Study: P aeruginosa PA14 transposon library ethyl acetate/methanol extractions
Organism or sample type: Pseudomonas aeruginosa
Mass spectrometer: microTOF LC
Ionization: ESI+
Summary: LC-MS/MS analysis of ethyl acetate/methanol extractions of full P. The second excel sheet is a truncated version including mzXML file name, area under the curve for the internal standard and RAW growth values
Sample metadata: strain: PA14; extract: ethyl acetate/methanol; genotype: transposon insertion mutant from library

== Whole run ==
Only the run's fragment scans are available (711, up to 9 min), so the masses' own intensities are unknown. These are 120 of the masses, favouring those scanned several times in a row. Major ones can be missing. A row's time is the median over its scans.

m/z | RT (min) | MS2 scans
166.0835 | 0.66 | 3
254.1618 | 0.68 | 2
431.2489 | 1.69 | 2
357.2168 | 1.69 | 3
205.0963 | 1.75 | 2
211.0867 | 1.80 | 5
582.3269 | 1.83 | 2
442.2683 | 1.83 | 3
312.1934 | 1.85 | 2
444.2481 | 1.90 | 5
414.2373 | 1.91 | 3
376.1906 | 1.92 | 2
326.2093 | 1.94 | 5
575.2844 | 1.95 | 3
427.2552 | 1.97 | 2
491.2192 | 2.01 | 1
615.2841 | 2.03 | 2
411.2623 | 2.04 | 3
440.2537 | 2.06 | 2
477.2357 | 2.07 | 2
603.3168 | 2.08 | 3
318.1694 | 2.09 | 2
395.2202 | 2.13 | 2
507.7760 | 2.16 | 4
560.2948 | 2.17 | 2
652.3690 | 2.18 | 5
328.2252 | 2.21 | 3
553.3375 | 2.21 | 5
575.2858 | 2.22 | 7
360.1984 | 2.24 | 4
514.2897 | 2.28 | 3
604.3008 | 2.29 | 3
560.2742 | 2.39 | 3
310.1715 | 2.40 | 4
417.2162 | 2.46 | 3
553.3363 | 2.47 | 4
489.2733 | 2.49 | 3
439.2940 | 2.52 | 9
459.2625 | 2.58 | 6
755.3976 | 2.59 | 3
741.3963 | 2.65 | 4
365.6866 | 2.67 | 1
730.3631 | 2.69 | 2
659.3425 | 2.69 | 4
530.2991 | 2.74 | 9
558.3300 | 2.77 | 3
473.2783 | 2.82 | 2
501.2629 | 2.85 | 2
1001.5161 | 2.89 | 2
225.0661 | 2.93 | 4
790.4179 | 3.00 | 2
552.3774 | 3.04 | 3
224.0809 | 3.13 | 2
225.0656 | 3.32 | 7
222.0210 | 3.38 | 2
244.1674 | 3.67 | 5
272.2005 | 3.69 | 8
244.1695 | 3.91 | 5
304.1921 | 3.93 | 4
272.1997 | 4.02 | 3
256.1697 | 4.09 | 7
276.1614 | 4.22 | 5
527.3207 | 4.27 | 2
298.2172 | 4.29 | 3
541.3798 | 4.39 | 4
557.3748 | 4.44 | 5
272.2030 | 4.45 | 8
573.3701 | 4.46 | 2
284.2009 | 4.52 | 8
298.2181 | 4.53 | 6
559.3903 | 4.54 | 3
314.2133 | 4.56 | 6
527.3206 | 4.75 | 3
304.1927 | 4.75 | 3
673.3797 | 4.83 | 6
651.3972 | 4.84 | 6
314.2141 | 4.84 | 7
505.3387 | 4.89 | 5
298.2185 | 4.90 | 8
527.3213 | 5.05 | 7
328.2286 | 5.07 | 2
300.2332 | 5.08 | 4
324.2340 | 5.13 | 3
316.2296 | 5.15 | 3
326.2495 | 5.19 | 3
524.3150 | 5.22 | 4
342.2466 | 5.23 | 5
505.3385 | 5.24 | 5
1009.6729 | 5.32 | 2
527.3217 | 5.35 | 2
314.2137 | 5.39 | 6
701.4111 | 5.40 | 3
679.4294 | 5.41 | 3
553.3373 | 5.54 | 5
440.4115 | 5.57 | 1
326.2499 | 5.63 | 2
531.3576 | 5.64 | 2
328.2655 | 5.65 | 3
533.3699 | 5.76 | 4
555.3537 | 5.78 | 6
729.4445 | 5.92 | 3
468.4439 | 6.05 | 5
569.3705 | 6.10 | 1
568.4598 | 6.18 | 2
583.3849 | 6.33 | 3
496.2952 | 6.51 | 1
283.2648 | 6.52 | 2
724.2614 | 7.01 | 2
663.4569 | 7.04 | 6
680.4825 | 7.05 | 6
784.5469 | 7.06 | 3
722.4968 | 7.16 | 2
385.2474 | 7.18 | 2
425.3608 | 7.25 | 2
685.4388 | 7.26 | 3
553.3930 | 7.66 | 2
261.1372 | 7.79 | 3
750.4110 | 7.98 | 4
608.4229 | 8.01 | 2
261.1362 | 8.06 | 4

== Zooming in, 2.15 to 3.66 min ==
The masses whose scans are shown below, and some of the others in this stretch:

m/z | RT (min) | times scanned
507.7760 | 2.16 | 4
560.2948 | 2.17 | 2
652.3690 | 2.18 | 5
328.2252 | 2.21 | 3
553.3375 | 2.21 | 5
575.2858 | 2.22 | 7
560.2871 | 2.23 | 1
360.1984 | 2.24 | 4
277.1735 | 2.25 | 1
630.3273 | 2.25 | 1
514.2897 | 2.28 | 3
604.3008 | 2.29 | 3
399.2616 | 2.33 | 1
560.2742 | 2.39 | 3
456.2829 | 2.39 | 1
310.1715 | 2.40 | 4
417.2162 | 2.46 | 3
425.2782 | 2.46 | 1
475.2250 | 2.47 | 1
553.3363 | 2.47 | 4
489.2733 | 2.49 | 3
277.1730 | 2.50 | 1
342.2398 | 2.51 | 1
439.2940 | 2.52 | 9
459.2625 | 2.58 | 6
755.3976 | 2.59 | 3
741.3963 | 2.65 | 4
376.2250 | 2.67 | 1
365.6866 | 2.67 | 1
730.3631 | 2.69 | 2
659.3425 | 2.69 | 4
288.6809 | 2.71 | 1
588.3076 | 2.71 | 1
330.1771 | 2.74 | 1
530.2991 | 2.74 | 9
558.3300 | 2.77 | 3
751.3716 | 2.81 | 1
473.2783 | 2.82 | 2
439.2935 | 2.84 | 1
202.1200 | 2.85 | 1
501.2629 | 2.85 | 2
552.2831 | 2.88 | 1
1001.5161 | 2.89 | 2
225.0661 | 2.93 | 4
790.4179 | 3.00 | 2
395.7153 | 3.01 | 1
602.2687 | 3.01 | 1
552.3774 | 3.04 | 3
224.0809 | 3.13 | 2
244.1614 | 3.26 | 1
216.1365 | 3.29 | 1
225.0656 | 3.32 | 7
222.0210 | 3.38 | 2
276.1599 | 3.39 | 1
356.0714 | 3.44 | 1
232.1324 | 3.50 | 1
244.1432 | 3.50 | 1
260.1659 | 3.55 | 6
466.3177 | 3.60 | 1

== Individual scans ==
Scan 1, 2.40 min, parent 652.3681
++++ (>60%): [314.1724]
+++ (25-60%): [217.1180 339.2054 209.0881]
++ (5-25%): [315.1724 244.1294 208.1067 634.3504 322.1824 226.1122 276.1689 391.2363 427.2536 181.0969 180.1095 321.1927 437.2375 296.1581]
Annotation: Ion C30H50N7O9+, likely [M+H]+ of C30H49N7O9; structure open.
Possible structures for C30H49N7O9 [M+H]+ (probability): CC(C)CC(NC(=O)C1CCCN1C(=O)C(N)CCC(N)=O)C(=O)N1CCCC1C(=O)N1CCCC1C(=O)NC(C(=O)O)C(C)O (in silico) 13% | none of these 87%
Peak assignments: m/z 181.0969 C9H13N2O2+ | m/z 209.0881 C5H13N4O5+ | m/z 226.1122 C5H16N5O5+ | m/z 634.3504 C30H48N7O8+ (loss of H2O)

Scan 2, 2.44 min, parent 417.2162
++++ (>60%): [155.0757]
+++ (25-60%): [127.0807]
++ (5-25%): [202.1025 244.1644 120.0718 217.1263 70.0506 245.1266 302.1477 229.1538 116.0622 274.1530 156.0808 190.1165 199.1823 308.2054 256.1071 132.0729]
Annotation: Ion C21H29N4O5+, likely [M+H]+ of C21H28N4O5; structure open. This scan alone may not settle the call.
Possible structures for C21H28N4O5 [M+H]+ (probability): NC(Cc1ccccc1)C(=O)N1CCCC1C(=O)NCC(=O)N1CCCC1C(=O)O 14% | NCC(=O)N1CCCC1C(=O)NC(Cc1ccccc1)C(=O)N1CCCC1C(=O)O (in silico) 4% | O=C(CNC(=O)C1CCCN1)NC(Cc1ccccc1)C(=O)N1CCCC1C(=O)O (in silico) 3% | none of these 79%
Peak assignments: m/z 190.1165 C7H16N3O3+ | m/z 199.1823 C11H23N2O+ | m/z 229.1538 C11H21N2O3+ | m/z 244.1644 C11H22N3O3+ | m/z 256.1071 C14H14N3O2+ | m/z 274.1530 C15H20N3O2+ | m/z 302.1477 C16H20N3O3+

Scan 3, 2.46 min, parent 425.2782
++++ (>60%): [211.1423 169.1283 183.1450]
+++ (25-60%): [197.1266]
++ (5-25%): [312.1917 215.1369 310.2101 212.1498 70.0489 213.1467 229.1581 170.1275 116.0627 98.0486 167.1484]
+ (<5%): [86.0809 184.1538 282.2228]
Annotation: Ion C21H37N4O5+, likely [M+H]+ of C21H36N4O5; structure open. This scan alone may not settle the call.
Possible structures for C21H36N4O5 [M+H]+ (probability): CC(C)CC(N)C(=O)N1CCCC1C(=O)NC(C(=O)N1CCCC1C(=O)O)C(C)C (in silico) 12% | CCC(C)C(N)C(=O)N1CCCC1C(=O)NC(C(=O)N1CCCC1C(=O)O)C(C)C (in silico) 4% | none of these 84%
Peak assignments: m/z 170.1275 C8H16N3O+ | m/z 215.1369 C10H19N2O3+ | m/z 229.1581 C16H21O+ | m/z 282.2228 C20H28N+ | m/z 310.2101 C16H28N3O3+ | m/z 312.1917 C15H26N3O4+

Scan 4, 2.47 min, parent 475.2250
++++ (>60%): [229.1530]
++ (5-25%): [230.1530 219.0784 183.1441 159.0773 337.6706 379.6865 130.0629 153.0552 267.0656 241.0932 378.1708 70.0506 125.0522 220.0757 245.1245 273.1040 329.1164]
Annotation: Ion C20H35N4O7S+, likely [M+H]+ of C20H34N4O7S; structure open. This scan alone may not settle the call.
Peak assignments: m/z 153.0552 C8H9O3+ | m/z 159.0773 C6H11N2O3+ | m/z 229.1530 C11H21N2O3+ | m/z 230.1530 C15H20NO+ | m/z 241.0932 C9H13N4O4+ | m/z 245.1245 C9H17N4O4+ | m/z 273.1040 C10H17N4O3S+ | m/z 329.1164 C14H21N2O5S+ | m/z 378.1708 C15H28N3O6S+ (loss of C5H7NO)

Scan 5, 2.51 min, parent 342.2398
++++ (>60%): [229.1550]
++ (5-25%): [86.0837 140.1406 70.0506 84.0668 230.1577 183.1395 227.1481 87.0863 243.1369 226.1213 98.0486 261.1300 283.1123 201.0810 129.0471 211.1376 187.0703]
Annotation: [M+H]+ of C17H31N3O4; a weak lead is diprotin A, CCC(C)C(N)C(=O)N1CCCC1C(=O)NC(C(=O)O)C(C)CC or something close to it. This scan alone may not settle the call.
Possible structures for C17H31N3O4 [M+H]+ (probability): diprotin A, CCC(C)C(N)C(=O)N1CCCC1C(=O)NC(C(=O)O)C(C)CC 26% | Leu-Pro-Ile, CCC(C)C(NC(=O)C1CCCN1C(=O)C(N)CC(C)C)C(=O)O 4% | Ile-Pro-Leu, CCC(C)C(N)C(=O)N1CCCC1C(=O)NC(CC(C)C)C(=O)O 4% | CCC(C)C(N)C(=O)N1CCC(C(=O)NC(C(=O)O)C(C)C)CC1 3% | none of these 63%
Peak assignments: m/z 183.1395 C11H19O2+ | m/z 187.0703 C7H11N2O4+ | m/z 229.1550 C11H21N2O3+

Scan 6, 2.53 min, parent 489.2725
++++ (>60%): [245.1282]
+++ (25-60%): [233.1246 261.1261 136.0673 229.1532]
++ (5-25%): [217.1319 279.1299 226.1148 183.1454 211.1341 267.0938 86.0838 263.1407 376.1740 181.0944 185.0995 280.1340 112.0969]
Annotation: [M+H]+ of C25H36N4O6; a weak lead is CC(C)CC(N)C(=O)N1CCCC1C(=O)NC(Cc1ccc(O)cc1)C(=O)N1CCCC1C(=O)O or something close to it. Likely class: Polypeptides. This scan alone may not settle the call.
Possible structures for C25H36N4O6 [M+H]+ (probability): CC(C)CC(N)C(=O)N1CCCC1C(=O)NC(Cc1ccc(O)cc1)C(=O)N1CCCC1C(=O)O 30% | CCC(C)C(N)C(=O)N1CCCC1C(=O)NC(Cc1ccc(O)cc1)C(=O)N1CCCC1C(=O)O (in silico) 5% | none of these 65%
Peak assignments: m/z 211.1341 C12H19O3+ | m/z 229.1532 C11H21N2O3+ | m/z 233.1246 C8H17N4O4+ | m/z 245.1282 C14H17N2O2+ | m/z 267.0938 C19H11N2+ | m/z 279.1299 C9H19N4O6+ | m/z 376.1740 C20H26NO6+

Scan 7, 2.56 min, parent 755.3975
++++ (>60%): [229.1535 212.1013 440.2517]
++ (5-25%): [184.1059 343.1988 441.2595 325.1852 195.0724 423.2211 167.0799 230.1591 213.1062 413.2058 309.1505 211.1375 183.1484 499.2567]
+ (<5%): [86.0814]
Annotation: Ion C33H55N8O12+, likely [M+H]+ of C33H54N8O12; structure open.
Peak assignments: m/z 183.1484 C10H19N2O+

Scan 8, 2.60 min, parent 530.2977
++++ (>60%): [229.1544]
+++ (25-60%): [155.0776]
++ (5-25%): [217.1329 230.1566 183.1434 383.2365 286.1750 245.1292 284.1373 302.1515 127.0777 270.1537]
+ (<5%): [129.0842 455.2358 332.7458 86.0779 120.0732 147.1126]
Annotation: [M+H]+ of C27H39N5O6; a weak lead is CCC(C)C(NC(=O)C1CCCN1C(=O)C(Cc1ccccc1)NC(=O)C1CCCN1C(=O)CN)C(=O)O or something close to it. Likely class: Polypeptides.
Possible structures for C27H39N5O6 [M+H]+ (probability): CCC(C)C(NC(=O)C1CCCN1C(=O)C(Cc1ccccc1)NC(=O)C1CCCN1C(=O)CN)C(=O)O 22% | CC(C)CC(NC(=O)C1CCCN1C(=O)C(Cc1ccccc1)NC(=O)C1CCCN1C(=O)CN)C(=O)O 17% | CCC(C)C(NC(=O)C1CCCN1C(=O)C(Cc1ccccc1)NC(=O)CNC(=O)C1CCCN1)C(=O)O (in silico) 3% | none of these 58%
Peak assignments: m/z 217.1329 C13H17N2O+ | m/z 229.1544 C11H21N2O3+ | m/z 245.1292 C14H17N2O2+ | m/z 302.1515 C16H20N3O3+

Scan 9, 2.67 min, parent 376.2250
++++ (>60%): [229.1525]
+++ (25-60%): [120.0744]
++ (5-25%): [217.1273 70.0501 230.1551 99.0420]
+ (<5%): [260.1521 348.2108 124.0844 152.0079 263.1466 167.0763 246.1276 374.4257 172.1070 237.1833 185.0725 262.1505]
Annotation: Tentative composition C20H30N3O4+. This scan alone may not settle the call.
Possible structures for C20H29N3O4 [M+H]+ (probability): Phe-Pro-Ile, CCC(C)C(NC(=O)C1CCCN1C(=O)C(N)Cc1ccccc1)C(=O)O 24% | CC(C)C(NC(=O)C1CCN(C(=O)C(N)Cc2ccccc2)CC1)C(=O)O 3% | none of these 73%
Peak assignments: m/z 172.1070 C7H14N3O2+ | m/z 229.1525 C11H21N2O3+ | m/z 246.1276 C18H16N+

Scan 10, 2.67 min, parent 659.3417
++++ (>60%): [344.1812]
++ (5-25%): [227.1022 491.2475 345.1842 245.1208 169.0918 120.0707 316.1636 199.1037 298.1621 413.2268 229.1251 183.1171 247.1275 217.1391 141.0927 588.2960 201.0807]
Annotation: Ion C32H47N6O9+, likely [M+H]+ of C32H46N6O9; structure open. This scan alone may not settle the call.
Possible structures for C32H46N6O9 [M+H]+ (probability): CC(N)C(=O)N1CCCC1C(=O)NC(Cc1ccccc1)C(=O)N1CCCC1C(=O)NC(CCC(=O)O)C(=O)NC(C(=O)O)C(C)C (in silico) 17% | none of these 83%
Peak assignments: m/z 141.0927 C8H13O2+ | m/z 183.1171 C14H15+ | m/z 199.1037 C4H15N4O5+ | m/z 217.1391 C7H17N6O2+

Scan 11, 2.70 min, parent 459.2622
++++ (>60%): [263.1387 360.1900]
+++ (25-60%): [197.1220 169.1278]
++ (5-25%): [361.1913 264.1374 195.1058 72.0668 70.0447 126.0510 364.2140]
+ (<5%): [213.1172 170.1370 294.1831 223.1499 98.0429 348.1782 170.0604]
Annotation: Tentative composition C24H35N4O5+. This scan alone may not settle the call.
Possible structures for C24H34N4O5 [M+H]+ (probability): CC(C)C(N)C(=O)N1CCCC1C(=O)N1CCCC1C(=O)NC(Cc1ccccc1)C(=O)O (in silico) 8% | CC(C)C(NC(=O)C1CCCN1)C(=O)N1CCCC1C(=O)NC(Cc1ccccc1)C(=O)O (in silico) 3% | CC(C)C(N)C(=O)N1CCCC1C(=O)NC(Cc1ccccc1)C(=O)N1CCCC1C(=O)O (in silico) 3% | none of these 86%
Peak assignments: m/z 197.1220 C5H17N4O4+ | m/z 213.1172 C5H17N4O5+ | m/z 263.1387 C14H19N2O3+ | m/z 264.1374 C18H18NO+ | m/z 360.1900 C19H26N3O4+ (loss of C5H9NO) | m/z 364.2140 C20H30NO5+ (loss of C4H5N3)

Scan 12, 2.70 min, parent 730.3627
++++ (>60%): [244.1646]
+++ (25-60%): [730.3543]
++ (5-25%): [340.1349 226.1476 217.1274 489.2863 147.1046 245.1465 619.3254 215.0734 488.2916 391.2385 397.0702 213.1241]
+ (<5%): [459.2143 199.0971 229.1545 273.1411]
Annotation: Ion C35H52N7O8S+, likely [M+H]+ of C35H51N7O8S; structure open. This scan alone may not settle the call.
Possible structures for C35H51N7O8S [M+H]+ (probability): CSCCC(NC(=O)C1CCC(=O)N1)C(=O)N1CCCC1C(=O)NC(Cc1ccccc1)C(=O)N1CCCC1C(=O)NC(CCCCN)C(=O)O (in silico) 18% | none of these 82%
Peak assignments: m/z 213.1241 C10H17N2O3+ | m/z 229.1545 C11H21N2O3+ | m/z 244.1646 C11H22N3O3+ | m/z 730.3543 precursor

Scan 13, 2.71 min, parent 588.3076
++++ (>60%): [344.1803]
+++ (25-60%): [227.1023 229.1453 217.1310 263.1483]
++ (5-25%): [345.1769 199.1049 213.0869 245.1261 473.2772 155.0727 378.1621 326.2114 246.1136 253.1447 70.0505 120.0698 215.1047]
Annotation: Ion C29H42N5O8+, likely [M+H]+ of C29H41N5O8; structure open. This scan alone may not settle the call.
Peak assignments: m/z 199.1049 C4H15N4O5+ | m/z 213.0869 C9H13N2O4+ | m/z 227.1023 C10H15N2O4+ | m/z 246.1136 C14H16NO3+ | m/z 326.2114 C21H28NO2+ | m/z 473.2772 C25H37N4O5+

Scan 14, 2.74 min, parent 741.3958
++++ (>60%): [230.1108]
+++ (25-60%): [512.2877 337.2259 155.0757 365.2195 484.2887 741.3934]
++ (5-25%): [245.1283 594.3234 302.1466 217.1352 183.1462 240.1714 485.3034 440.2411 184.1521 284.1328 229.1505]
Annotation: [M+H]+ of C36H52N8O9; a weak lead is CCC(C)C(NC(=O)C1CCCN1C(=O)CNC(=O)C1CCCN1C(=O)C(N)Cc1ccccc1)C(=O)N1CCCC1C(=O)NC(CC(N)=O)C(=O)O or something close to it.
Peak assignments: m/z 217.1352 C13H17N2O+ | m/z 240.1714 C12H22N3O2+ | m/z 741.3934 precursor

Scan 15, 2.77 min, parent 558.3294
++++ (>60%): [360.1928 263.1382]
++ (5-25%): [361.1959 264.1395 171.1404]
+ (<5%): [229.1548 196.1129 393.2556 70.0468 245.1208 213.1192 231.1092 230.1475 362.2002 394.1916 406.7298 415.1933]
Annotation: [M+H]+ of C29H43N5O6; probably CC(C)C(N)C(=O)NC(C(=O)N1CCCC1C(=O)N1CCCC1C(=O)NC(Cc1ccccc1)C(=O)O)C(C)C or a near isomer. Likely class: Polypeptides.
Peak assignments: m/z 263.1382 C14H19N2O3+ | m/z 360.1928 C19H26N3O4+

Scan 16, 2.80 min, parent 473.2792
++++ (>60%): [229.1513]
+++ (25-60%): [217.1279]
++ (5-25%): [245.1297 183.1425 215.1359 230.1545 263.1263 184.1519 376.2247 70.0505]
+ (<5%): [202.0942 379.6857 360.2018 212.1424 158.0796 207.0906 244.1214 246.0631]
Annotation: Tentative composition C25H37N4O5+. This scan alone may not settle the call. Much of the strong signal is not assigned to this ion.

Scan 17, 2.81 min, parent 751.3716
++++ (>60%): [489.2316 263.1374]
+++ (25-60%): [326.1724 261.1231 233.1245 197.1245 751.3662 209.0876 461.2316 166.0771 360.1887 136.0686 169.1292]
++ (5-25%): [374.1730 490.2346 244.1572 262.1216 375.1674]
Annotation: Tentative composition C38H51N6O10+. This scan alone may not settle the call.
Possible structures for C38H50N6O10 [M+H]+ (probability): CC(C)C(NC(=O)C1CCCN1C(=O)C(N)Cc1ccc(O)cc1)C(=O)NC(CCC(=O)O)C(=O)N1CCCC1C(=O)NC(Cc1ccccc1)C(=O)O 49% | none of these 51%
Peak assignments: m/z 197.1245 C5H17N4O4+ | m/z 209.0876 C5H13N4O5+ | m/z 233.1245 C8H17N4O4+ | m/z 244.1572 C13H18N5+ | m/z 261.1231 C14H17N2O3+ | m/z 751.3662 precursor

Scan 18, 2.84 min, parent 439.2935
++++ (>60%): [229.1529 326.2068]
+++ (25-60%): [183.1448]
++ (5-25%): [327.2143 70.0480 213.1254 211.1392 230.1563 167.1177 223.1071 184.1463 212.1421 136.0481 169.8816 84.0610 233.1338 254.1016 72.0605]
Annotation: Tentative composition C22H39N4O5+.
Possible structures for C22H38N4O5 [M+H]+ (probability): CC(C)CC(N)C(=O)N1CCCC1C(=O)N1CCCC1C(=O)NC(CC(C)C)C(=O)O 7% | CCC(C)C(N)C(=O)N1CCCC1C(=O)N1CCCC1C(=O)NC(CC(C)C)C(=O)O (in silico) 5% | CCC(C)C(N)C(=O)N1CCCC1C(=O)N1CCCC1C(=O)NC(C(=O)O)C(C)CC (in silico) 3% | none of these 85%
Peak assignments: m/z 167.1177 C9H15N2O+ | m/z 211.1392 C6H19N4O4+ | m/z 212.1421 C15H18N+ | m/z 223.1071 C11H15N2O3+ | m/z 229.1529 C11H21N2O3+ | m/z 233.1338 C18H17+ | m/z 254.1016 C12H16NO5+ | m/z 326.2068 C16H28N3O4+

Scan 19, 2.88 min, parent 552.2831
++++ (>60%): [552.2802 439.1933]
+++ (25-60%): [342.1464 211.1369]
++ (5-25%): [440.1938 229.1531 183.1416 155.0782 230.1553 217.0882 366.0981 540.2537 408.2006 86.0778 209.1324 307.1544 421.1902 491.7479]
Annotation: Ion C27H39N5NaO6+, likely [M+Na]+ of C27H39N5O6; structure open. This scan alone may not settle the call.
Possible structures for C27H39N5O6 [M+Na]+ (probability): CC(C)CC(NC(=O)C1CCCN1C(=O)C(Cc1ccccc1)NC(=O)C1CCCN1C(=O)CN)C(=O)O 4% | CCC(C)C(NC(=O)C1CCCN1C(=O)C(Cc1ccccc1)NC(=O)C1CCCN1C(=O)CN)C(=O)O 4% | CCC(C)C(NC(=O)C1CCCN1C(=O)C(Cc1ccccc1)NC(=O)CNC(=O)C1CCCN1)C(=O)O (in silico) 4% | none of these 88%
Peak assignments: m/z 366.0981 C18H17NNaO6+ | m/z 552.2802 precursor

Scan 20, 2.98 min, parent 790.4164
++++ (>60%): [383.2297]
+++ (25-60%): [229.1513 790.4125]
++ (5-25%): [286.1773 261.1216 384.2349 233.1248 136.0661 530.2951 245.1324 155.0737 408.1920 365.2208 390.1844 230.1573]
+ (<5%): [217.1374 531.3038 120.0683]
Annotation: [M+H]+ of C41H55N7O9; a weak lead is CCC(C)C(NC(=O)C1CCCN1C(=O)CNC(=O)C1CCCN1C(=O)C(Cc1ccccc1)NC(=O)C1CCCN1C(=O)C(N)Cc1ccc(O)cc1)C(=O)O or something close to it.
Peak assignments: m/z 233.1248 C8H17N4O4+ | m/z 245.1324 C19H17+ | m/z 790.4125 precursor

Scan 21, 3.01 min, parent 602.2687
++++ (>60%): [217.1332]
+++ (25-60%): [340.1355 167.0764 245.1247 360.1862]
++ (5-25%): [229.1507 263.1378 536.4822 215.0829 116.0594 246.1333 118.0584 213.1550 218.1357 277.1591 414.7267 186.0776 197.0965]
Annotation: Ion C29H40N5O7S+, likely [M+H]+ of C29H39N5O7S; structure open. This scan alone may not settle the call.
Possible structures for C29H39N5O7S [M+H]+ (probability): CSCCC(NC(=O)C1CCC(=O)N1)C(=O)N1CCCC1C(=O)NC(Cc1ccccc1)C(=O)N1CCCC1C(=O)O (in silico) 18% | none of these 82%
Peak assignments: m/z 217.1332 C13H17N2O+ | m/z 229.1507 C10H21N4S+ | m/z 245.1247 C9H17N4O4+

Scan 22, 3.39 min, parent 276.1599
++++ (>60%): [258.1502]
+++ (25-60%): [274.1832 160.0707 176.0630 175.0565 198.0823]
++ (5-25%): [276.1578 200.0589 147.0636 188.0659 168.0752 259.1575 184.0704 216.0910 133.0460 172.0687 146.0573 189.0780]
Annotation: Tentative composition C16H22NO3+. Much of the strong signal is not assigned to this ion.

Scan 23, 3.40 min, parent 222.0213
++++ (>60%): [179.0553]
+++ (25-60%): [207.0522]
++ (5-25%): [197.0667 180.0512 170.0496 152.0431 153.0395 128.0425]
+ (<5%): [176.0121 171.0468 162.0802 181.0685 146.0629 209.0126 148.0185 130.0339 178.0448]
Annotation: Likely metal adduct ion.

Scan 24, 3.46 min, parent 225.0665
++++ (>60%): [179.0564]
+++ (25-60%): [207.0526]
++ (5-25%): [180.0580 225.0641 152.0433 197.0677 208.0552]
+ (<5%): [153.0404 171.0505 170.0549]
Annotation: The ion is C13H9N2O2+. This scan alone may not settle the call. Much of the strong signal is not assigned to this ion.

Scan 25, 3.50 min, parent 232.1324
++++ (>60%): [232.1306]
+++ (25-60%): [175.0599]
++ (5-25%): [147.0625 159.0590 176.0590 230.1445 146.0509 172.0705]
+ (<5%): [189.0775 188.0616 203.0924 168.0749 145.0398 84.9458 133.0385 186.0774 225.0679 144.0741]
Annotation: Tentative composition C14H18NO2+. This scan alone may not settle the call.

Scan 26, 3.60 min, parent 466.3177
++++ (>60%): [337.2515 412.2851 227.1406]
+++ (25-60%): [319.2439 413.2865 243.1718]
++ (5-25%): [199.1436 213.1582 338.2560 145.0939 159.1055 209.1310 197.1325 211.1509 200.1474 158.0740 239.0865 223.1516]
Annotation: [M+H]+ of C26H43NO6, probably glycocholic acid, CC(CCC(=O)NCC(=O)O)C1CCC2C3C(O)CC4CC(O)CCC4(C)C3CC(O)C12C. Likely class: Steroids and steroid derivatives.
Possible structures for C26H43NO6 [M+H]+ (probability): glycocholic acid, CC(CCC(=O)NCC(=O)O)C1CCC2C3C(O)CC4CC(O)CCC4(C)C3CC(O)C12C 78% | CC(CCC(=O)NCC(=O)O)C1CCC2C3(O)CCC4CC(O)CCC4(C)C3CC(O)C12C 5% | none of these 17%
Peak assignments: m/z 197.1325 C15H17+ | m/z 209.1310 C16H17+ | m/z 223.1516 C10H23O5+ | m/z 227.1406 C16H19O+ | m/z 243.1718 C17H23O+ | m/z 319.2439 C24H31+ | m/z 337.2515 C24H33O+ | m/z 412.2851 C26H38NO3+ (loss of 3 H2O)

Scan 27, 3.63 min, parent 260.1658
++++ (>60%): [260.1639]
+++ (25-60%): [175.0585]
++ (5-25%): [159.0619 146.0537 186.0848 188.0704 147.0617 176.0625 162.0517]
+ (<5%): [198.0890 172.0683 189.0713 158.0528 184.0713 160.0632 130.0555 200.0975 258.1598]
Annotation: Tentative composition C16H22NO2+.

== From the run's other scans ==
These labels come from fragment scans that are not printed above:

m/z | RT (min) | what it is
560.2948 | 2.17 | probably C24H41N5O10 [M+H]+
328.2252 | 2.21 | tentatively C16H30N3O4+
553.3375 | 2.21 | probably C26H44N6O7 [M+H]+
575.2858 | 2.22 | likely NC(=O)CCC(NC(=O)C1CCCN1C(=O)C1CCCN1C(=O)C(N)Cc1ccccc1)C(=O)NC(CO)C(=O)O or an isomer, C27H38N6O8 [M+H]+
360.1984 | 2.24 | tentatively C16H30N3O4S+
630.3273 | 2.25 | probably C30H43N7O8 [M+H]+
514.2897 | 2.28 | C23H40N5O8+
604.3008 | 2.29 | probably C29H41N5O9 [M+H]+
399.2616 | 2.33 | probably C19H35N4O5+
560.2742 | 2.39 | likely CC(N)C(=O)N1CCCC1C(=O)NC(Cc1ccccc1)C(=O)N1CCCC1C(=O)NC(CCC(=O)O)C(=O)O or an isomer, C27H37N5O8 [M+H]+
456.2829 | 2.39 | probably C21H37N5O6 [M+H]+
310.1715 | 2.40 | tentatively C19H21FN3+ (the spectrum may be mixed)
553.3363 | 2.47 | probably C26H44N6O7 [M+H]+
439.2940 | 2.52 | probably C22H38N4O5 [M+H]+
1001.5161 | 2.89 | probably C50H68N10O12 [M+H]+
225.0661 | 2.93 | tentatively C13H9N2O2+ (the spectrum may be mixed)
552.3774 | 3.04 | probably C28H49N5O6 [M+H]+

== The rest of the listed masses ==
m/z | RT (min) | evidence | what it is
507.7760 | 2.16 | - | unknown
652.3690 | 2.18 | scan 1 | probably C30H49N7O9 [M+H]+
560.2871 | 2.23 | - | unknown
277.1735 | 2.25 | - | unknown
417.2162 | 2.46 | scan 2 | probably C21H28N4O5 [M+H]+
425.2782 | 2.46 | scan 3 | probably C21H36N4O5 [M+H]+
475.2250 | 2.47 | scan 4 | probably C20H34N4O7S [M+H]+
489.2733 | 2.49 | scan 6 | tentatively CC(C)CC(N)C(=O)N1CCCC1C(=O)NC(Cc1ccc(O)cc1)C(=O)N1CCCC1C(=O)O or an isomer, C25H36N4O6 [M+H]+
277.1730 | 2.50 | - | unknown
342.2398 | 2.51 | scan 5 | tentatively diprotin A or an isomer, C17H31N3O4 [M+H]+
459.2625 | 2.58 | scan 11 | tentatively C24H35N4O5+
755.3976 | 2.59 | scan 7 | probably C33H54N8O12 [M+H]+
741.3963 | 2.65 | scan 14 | tentatively CCC(C)C(NC(=O)C1CCCN1C(=O)CNC(=O)C1CCCN1C(=O)C(N)Cc1ccccc1)C(=O)N1CCCC1C(=O)NC(CC(N)=O)C(=O)O or an isomer, C36H52N8O9 [M+H]+
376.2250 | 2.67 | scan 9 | tentatively C20H30N3O4+
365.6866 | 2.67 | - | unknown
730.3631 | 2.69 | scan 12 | probably C35H51N7O8S [M+H]+
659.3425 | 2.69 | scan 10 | probably C32H46N6O9 [M+H]+
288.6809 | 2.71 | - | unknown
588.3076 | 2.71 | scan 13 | probably C29H41N5O8 [M+H]+
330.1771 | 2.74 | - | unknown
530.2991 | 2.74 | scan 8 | tentatively CCC(C)C(NC(=O)C1CCCN1C(=O)C(Cc1ccccc1)NC(=O)C1CCCN1C(=O)CN)C(=O)O or an isomer, C27H39N5O6 [M+H]+
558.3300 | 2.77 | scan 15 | likely CC(C)C(N)C(=O)NC(C(=O)N1CCCC1C(=O)N1CCCC1C(=O)NC(Cc1ccccc1)C(=O)O)C(C)C or an isomer, C29H43N5O6 [M+H]+
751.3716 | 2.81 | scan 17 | tentatively C38H51N6O10+
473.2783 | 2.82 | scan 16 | tentatively C25H37N4O5+ (the spectrum may be mixed)
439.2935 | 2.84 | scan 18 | tentatively C22H39N4O5+
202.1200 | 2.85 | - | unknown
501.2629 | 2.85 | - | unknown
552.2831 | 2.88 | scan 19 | probably C27H39N5O6 [M+Na]+
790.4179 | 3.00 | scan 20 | tentatively CCC(C)C(NC(=O)C1CCCN1C(=O)CNC(=O)C1CCCN1C(=O)C(Cc1ccccc1)NC(=O)C1CCCN1C(=O)C(N)Cc1ccc(O)cc1)C(=O)O or an isomer, C41H55N7O9 [M+H]+
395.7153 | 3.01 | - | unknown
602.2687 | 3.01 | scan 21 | probably C29H39N5O7S [M+H]+
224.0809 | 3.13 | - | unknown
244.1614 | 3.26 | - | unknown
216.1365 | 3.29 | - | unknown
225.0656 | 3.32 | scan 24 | probably C13H9N2O2+ (the spectrum may be mixed)
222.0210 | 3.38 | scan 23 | probably a metal adduct ion
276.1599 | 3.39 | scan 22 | tentatively C16H22NO3+ (the spectrum may be mixed)
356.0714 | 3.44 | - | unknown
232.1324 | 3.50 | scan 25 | tentatively C14H18NO2+
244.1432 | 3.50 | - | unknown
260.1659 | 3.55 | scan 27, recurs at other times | tentatively C16H22NO2+ (perhaps background, or a peak's tail)
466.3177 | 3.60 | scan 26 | likely glycocholic acid, C26H43NO6 [M+H]+